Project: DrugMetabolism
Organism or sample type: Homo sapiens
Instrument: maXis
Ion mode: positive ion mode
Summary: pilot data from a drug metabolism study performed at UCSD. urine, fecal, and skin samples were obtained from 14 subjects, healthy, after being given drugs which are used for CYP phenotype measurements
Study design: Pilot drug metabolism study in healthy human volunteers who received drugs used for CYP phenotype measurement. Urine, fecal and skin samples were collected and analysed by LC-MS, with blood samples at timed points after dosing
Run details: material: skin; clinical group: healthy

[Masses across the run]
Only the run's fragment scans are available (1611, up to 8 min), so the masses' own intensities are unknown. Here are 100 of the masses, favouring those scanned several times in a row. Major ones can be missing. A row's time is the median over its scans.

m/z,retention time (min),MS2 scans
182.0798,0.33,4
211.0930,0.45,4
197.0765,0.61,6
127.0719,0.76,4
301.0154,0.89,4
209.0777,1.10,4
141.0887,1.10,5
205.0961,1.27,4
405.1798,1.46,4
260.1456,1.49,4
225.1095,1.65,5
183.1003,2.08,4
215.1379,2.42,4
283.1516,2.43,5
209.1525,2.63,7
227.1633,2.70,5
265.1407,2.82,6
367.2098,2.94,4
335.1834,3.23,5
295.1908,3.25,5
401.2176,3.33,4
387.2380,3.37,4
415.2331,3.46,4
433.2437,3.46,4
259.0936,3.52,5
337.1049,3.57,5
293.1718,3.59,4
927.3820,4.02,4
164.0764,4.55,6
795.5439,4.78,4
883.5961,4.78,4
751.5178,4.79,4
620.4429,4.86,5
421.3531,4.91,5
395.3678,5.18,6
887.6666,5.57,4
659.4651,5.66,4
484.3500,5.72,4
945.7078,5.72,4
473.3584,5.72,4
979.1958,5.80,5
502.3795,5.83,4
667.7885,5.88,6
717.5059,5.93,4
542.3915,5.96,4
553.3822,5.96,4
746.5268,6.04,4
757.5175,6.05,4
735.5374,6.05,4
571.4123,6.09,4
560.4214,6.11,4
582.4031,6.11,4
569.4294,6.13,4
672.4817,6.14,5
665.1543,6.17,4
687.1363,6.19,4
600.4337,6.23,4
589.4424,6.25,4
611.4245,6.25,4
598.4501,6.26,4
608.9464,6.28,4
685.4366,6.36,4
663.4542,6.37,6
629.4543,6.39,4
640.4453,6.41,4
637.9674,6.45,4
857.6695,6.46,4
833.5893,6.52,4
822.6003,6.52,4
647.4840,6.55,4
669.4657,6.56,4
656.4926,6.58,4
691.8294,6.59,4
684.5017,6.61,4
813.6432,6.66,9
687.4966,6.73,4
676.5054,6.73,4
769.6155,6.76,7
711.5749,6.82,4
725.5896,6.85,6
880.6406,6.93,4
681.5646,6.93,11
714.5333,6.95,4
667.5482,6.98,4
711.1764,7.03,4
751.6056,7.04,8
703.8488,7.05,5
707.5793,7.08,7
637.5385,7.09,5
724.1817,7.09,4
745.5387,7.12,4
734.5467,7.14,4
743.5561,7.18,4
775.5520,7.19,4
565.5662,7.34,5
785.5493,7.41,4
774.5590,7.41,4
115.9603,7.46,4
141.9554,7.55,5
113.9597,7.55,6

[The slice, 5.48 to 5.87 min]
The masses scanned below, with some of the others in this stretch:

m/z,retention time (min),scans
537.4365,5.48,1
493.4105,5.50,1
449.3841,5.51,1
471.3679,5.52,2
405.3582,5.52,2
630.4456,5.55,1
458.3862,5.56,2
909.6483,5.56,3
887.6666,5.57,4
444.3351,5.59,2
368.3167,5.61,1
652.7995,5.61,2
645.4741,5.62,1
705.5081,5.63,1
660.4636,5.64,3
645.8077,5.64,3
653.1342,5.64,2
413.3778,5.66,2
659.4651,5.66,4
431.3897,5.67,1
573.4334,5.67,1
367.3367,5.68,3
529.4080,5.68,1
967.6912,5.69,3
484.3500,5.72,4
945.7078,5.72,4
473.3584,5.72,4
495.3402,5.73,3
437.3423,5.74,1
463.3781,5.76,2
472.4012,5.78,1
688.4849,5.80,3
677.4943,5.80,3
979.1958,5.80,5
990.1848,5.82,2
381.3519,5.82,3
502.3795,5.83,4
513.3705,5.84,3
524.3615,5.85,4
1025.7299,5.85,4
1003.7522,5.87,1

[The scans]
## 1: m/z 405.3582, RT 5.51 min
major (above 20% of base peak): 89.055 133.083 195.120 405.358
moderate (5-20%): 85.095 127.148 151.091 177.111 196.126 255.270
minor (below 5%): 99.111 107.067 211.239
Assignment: The ion is C23H49O5+. This scan alone may not settle the call.

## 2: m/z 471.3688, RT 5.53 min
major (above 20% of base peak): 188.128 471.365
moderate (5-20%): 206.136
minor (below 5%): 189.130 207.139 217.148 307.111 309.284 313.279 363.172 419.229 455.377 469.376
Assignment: The ion is C25H52NaO6+. Another ion of the same compound would help confirm this.

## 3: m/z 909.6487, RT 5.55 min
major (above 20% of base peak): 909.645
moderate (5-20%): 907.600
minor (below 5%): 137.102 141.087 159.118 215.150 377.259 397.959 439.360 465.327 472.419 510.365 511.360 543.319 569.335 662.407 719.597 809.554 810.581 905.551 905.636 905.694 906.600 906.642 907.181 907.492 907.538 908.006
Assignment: Ion formula probably C46H94NaO15+. Another ion of the same compound would help confirm this.

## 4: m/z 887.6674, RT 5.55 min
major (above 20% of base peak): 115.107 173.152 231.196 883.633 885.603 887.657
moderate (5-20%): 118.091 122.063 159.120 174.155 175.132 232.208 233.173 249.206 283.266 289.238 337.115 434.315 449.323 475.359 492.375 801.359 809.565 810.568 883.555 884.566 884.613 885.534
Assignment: Ion formula probably C46H95O15+. Confidence 0.63.
Chance of each structure for C46H94O15 [M+H]+: CCCCOCC(C)OCC(C)OCC(C)OCC(C)OCC(C)OCC(C)OCC(C)OCC(C)OCC(C)OCC(C)OCC(C)OCC(C)OCC(C)OCC(C)O: 0.29; CCCCOC(C)COC(C)COC(C)COC(C)COC(C)COC(C)COC(C)COC(C)COC(C)COC(C)COC(C)COC(C)COC(C)COC(C)CO: 0.23; not listed: 0.48
Assigned peaks: 173.152: C10H21O2+; 175.132: C9H19O3+; 231.196: C13H27O3+; 233.173: C12H25O4+; 249.206: C13H29O4+; 289.238: C16H33O4+; 449.323: C27H45O5+; 887.657: precursor

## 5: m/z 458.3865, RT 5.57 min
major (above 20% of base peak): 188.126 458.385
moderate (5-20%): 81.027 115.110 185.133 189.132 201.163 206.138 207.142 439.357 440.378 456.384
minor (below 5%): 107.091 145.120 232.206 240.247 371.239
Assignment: Ion formula probably C26H52NO5+. This scan alone may not settle the call. Confidence 0.70.
Assigned peaks: 115.110: C7H15O+; 145.120: C8H17O2+; 185.133: C14H17+; 188.126: C9H18NO3+; 201.163: C15H21+; 206.138: C9H20NO4+; 232.206: C16H26N+; 458.385: precursor

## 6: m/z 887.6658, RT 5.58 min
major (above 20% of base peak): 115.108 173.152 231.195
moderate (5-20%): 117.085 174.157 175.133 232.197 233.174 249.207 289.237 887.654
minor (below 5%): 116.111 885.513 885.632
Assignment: Ion formula probably C46H95O15+. Confidence 0.63. Class: Organooxygen compounds.
Chance of each structure for C46H94O15 [M+H]+: CCCCOCC(C)OCC(C)OCC(C)OCC(C)OCC(C)OCC(C)OCC(C)OCC(C)OCC(C)OCC(C)OCC(C)OCC(C)OCC(C)OCC(C)O: 0.30; CCCCOC(C)COC(C)COC(C)COC(C)COC(C)COC(C)COC(C)COC(C)COC(C)COC(C)COC(C)COC(C)COC(C)COC(C)CO: 0.23; not listed: 0.47
Assigned peaks: 173.152: C10H21O2+; 175.133: C9H19O3+; 231.195: C13H27O3+; 233.174: C12H25O4+; 249.207: C13H29O4+; 289.237: C16H33O4+; 887.654: precursor

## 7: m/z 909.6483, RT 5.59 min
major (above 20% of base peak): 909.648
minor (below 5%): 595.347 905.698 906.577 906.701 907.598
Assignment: Ion formula probably C46H94NaO15+. Another ion of the same compound would help confirm this.

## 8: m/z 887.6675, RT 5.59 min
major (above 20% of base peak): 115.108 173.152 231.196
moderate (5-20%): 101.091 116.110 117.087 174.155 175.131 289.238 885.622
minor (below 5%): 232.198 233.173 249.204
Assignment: Ion formula probably C46H95O15+. Confidence 0.64. Class: Organooxygen compounds.
Chance of each structure for C46H94O15 [M+H]+: CCCCOCC(C)OCC(C)OCC(C)OCC(C)OCC(C)OCC(C)OCC(C)OCC(C)OCC(C)OCC(C)OCC(C)OCC(C)OCC(C)OCC(C)O: 0.37; CCCCOC(C)COC(C)COC(C)COC(C)COC(C)COC(C)COC(C)COC(C)COC(C)COC(C)COC(C)COC(C)COC(C)COC(C)CO: 0.14; not listed: 0.49
Assigned peaks: 173.152: C10H21O2+; 175.131: C9H19O3+; 231.196: C13H27O3+; 233.173: C12H25O4+; 249.204: C13H29O4+; 289.238: C16H33O4+

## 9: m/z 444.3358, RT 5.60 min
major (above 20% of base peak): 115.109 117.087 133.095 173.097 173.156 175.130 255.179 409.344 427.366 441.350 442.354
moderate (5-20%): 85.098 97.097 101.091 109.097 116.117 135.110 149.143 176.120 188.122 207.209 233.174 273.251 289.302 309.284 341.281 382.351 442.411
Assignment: Low-mass fragments fit 133.095 C5H13N2O2+, 116.117 C5H14N3+. No formula scored well. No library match.

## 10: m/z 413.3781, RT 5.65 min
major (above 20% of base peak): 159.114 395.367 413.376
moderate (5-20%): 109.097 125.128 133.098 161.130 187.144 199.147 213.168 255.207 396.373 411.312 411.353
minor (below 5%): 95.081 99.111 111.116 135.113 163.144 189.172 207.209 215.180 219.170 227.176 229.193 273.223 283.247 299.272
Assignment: Ion C29H49O+, likely [M+H]+ of C29H48O; structure open. Confidence 0.71. Class: Steroids and steroid derivatives.
Chance of each structure for C29H48O [M+H]+: 24-Methylenelophenol, C=C(CCC(C)C1CCC2C3=CCC4C(C)C(O)CCC4(C)C3CCC21C)C(C)C: 0.25; 4,4-dimethyl-8,14-cholestadien-3beta-ol, CC(C)CCCC(C)C1CC=C2C3=C(CCC21C)C1(C)CCC(O)C(C)(C)C1CC3: 0.13; Vitamin D5, C=C1CCC(O)CC1=CC=C1CCCC2(C)C1CCC2C(C)CCC(CC)C(C)C: 0.08; not listed: 0.54
Assigned peaks: 111.116: C8H15+; 161.130: C12H17+; 199.147: C15H19+; 207.209: C15H27+; 215.180: C16H23+; 229.193: C17H25+; 255.207: C19H27+; 299.272: C22H35+; 395.367: C29H47+; 413.376: precursor

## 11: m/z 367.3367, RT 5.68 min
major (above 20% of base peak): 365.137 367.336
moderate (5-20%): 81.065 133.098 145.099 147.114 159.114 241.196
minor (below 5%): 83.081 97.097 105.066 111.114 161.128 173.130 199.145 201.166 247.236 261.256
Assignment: Ion formula probably C27H43+.

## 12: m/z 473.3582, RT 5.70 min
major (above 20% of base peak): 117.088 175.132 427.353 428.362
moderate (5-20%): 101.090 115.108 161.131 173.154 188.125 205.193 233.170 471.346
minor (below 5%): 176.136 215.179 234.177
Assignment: The ion is C30H49O4+. This scan alone may not settle the call. Some main peaks are unassigned, so the spectrum may be mixed.

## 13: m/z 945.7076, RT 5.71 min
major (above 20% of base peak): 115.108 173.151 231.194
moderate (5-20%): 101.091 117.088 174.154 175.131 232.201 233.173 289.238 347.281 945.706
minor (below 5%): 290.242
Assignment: Ion formula probably C49H101O16+. Confidence 0.53.
Chance of each structure for C49H100O16 [M+H]+: CCCCOC(C)COC(C)COC(C)COC(C)COC(C)COC(C)COC(C)COC(C)COC(C)COC(C)COC(C)COC(C)COC(C)COC(C)COC(C)CO: 0.11; CCCCOCC(C)OCC(C)OCC(C)OCC(C)OCC(C)OCC(C)OCC(C)OCC(C)OCC(C)OCC(C)OCC(C)OCC(C)OCC(C)OCC(C)OCC(C)O (in silico): 0.07; CC(C)COC(C)COC(C)COC(C)COC(C)COC(C)COC(C)COC(C)COC(C)COC(C)COC(C)COC(C)COC(C)COC(C)COC(C)COC(C)CO: 0.06; not listed: 0.76
Assigned peaks: 173.151: C10H21O2+; 175.131: C9H19O3+; 231.194: C13H27O3+; 233.173: C12H25O4+; 289.238: C16H33O4+; 347.281: C19H39O5+; 945.706: precursor

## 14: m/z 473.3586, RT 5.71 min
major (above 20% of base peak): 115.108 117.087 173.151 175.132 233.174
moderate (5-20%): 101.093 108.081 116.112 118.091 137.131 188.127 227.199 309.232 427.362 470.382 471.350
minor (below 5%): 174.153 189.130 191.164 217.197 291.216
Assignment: The ion is C30H49O4+. This scan alone may not settle the call. Some main peaks are unassigned, so the spectrum may be mixed.

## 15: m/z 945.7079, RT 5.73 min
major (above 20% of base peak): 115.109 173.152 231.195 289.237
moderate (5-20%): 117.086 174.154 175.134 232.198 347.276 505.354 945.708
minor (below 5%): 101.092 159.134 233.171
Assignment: Ion formula probably C49H101O16+. Confidence 0.53. Class: Organooxygen compounds.
Chance of each structure for C49H100O16 [M+H]+: CCCCOC(C)COC(C)COC(C)COC(C)COC(C)COC(C)COC(C)COC(C)COC(C)COC(C)COC(C)COC(C)COC(C)COC(C)COC(C)CO: 0.11; CCCCOCC(C)OCC(C)OCC(C)OCC(C)OCC(C)OCC(C)OCC(C)OCC(C)OCC(C)OCC(C)OCC(C)OCC(C)OCC(C)OCC(C)OCC(C)O (in silico): 0.07; CC(C)COC(C)COC(C)COC(C)COC(C)COC(C)COC(C)COC(C)COC(C)COC(C)COC(C)COC(C)COC(C)COC(C)COC(C)COC(C)CO: 0.06; not listed: 0.76
Assigned peaks: 173.152: C10H21O2+; 175.134: C9H19O3+; 231.195: C13H27O3+; 233.171: C12H25O4+; 289.237: C16H33O4+; 347.276: C19H39O5+; 505.354: C30H49O6+; 945.708: precursor

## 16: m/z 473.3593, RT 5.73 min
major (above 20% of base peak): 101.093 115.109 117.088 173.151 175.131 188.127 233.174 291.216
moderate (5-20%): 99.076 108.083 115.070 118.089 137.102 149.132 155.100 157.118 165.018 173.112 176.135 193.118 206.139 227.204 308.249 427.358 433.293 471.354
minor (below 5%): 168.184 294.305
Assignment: The ion is C30H49O4+. This scan alone may not settle the call. Some main peaks are unassigned, so the spectrum may be mixed.

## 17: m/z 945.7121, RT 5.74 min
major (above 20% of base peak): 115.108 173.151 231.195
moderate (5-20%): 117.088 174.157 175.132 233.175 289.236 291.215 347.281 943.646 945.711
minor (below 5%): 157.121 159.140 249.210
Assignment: Ion formula probably C49H101O16+. Confidence 0.53. Class: Organooxygen compounds.
Chance of each structure for C49H100O16 [M+H]+: CCCCOC(C)COC(C)COC(C)COC(C)COC(C)COC(C)COC(C)COC(C)COC(C)COC(C)COC(C)COC(C)COC(C)COC(C)COC(C)CO: 0.11; CCCCOCC(C)OCC(C)OCC(C)OCC(C)OCC(C)OCC(C)OCC(C)OCC(C)OCC(C)OCC(C)OCC(C)OCC(C)OCC(C)OCC(C)OCC(C)O (in silico): 0.07; CC(C)COC(C)COC(C)COC(C)COC(C)COC(C)COC(C)COC(C)COC(C)COC(C)COC(C)COC(C)COC(C)COC(C)COC(C)COC(C)CO: 0.06; not listed: 0.76
Assigned peaks: 157.121: C9H17O2+; 173.151: C10H21O2+; 175.132: C9H19O3+; 231.195: C13H27O3+; 233.175: C12H25O4+; 289.236: C16H33O4+; 291.215: C15H31O5+; 347.281: C19H39O5+; 945.711: precursor

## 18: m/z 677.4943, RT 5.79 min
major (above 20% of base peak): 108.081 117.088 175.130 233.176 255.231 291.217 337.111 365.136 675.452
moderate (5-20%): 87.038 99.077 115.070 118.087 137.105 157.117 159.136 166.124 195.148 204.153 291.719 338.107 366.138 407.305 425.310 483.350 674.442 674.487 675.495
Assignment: Low-mass fragments fit 118.087 C5H12NO2+, 108.081 C7H10N+. No formula scored well. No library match.

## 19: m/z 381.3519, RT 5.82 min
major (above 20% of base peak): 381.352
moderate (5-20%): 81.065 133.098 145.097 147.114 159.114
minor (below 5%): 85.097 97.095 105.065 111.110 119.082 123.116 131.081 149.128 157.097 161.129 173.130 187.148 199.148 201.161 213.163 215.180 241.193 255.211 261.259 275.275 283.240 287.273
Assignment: Ion formula probably C28H45+. This scan alone may not settle the call.

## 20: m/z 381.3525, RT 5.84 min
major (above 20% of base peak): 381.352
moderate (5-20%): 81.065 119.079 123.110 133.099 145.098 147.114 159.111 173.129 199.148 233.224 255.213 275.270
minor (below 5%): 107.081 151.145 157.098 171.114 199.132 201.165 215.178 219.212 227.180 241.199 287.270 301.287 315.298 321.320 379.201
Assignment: Ion formula probably C28H45+. This scan alone may not settle the call.

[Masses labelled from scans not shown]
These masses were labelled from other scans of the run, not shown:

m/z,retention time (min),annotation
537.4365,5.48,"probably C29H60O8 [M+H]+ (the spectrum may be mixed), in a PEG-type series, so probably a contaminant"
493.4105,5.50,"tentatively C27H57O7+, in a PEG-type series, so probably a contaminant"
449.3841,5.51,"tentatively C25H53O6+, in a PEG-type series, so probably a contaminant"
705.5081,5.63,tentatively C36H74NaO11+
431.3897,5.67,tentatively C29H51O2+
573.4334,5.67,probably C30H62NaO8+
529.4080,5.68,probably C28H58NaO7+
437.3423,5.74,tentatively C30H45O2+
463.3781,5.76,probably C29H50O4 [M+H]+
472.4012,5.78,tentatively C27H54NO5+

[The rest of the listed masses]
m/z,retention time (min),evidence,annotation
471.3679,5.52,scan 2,probably C25H52NaO6+
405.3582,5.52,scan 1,"probably C23H49O5+, in a PEG-type series, so probably a contaminant"
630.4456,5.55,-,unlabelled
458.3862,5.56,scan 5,tentatively C26H52NO5+
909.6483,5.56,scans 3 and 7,tentatively C46H94NaO15+
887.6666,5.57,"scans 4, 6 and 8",tentatively C46H95O15+
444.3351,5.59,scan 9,unlabelled
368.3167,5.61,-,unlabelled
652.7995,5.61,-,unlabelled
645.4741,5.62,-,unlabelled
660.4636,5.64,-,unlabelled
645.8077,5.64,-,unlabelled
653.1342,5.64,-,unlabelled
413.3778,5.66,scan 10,probably C29H48O [M+H]+
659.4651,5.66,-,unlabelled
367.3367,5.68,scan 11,tentatively C27H43+
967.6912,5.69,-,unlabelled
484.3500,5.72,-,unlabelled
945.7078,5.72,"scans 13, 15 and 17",tentatively C49H101O16+
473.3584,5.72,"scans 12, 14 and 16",probably C30H49O4+ (the spectrum may be mixed)
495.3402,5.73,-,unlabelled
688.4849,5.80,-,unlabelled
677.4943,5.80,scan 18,unlabelled
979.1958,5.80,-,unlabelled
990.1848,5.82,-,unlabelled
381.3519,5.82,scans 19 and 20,tentatively C28H45+
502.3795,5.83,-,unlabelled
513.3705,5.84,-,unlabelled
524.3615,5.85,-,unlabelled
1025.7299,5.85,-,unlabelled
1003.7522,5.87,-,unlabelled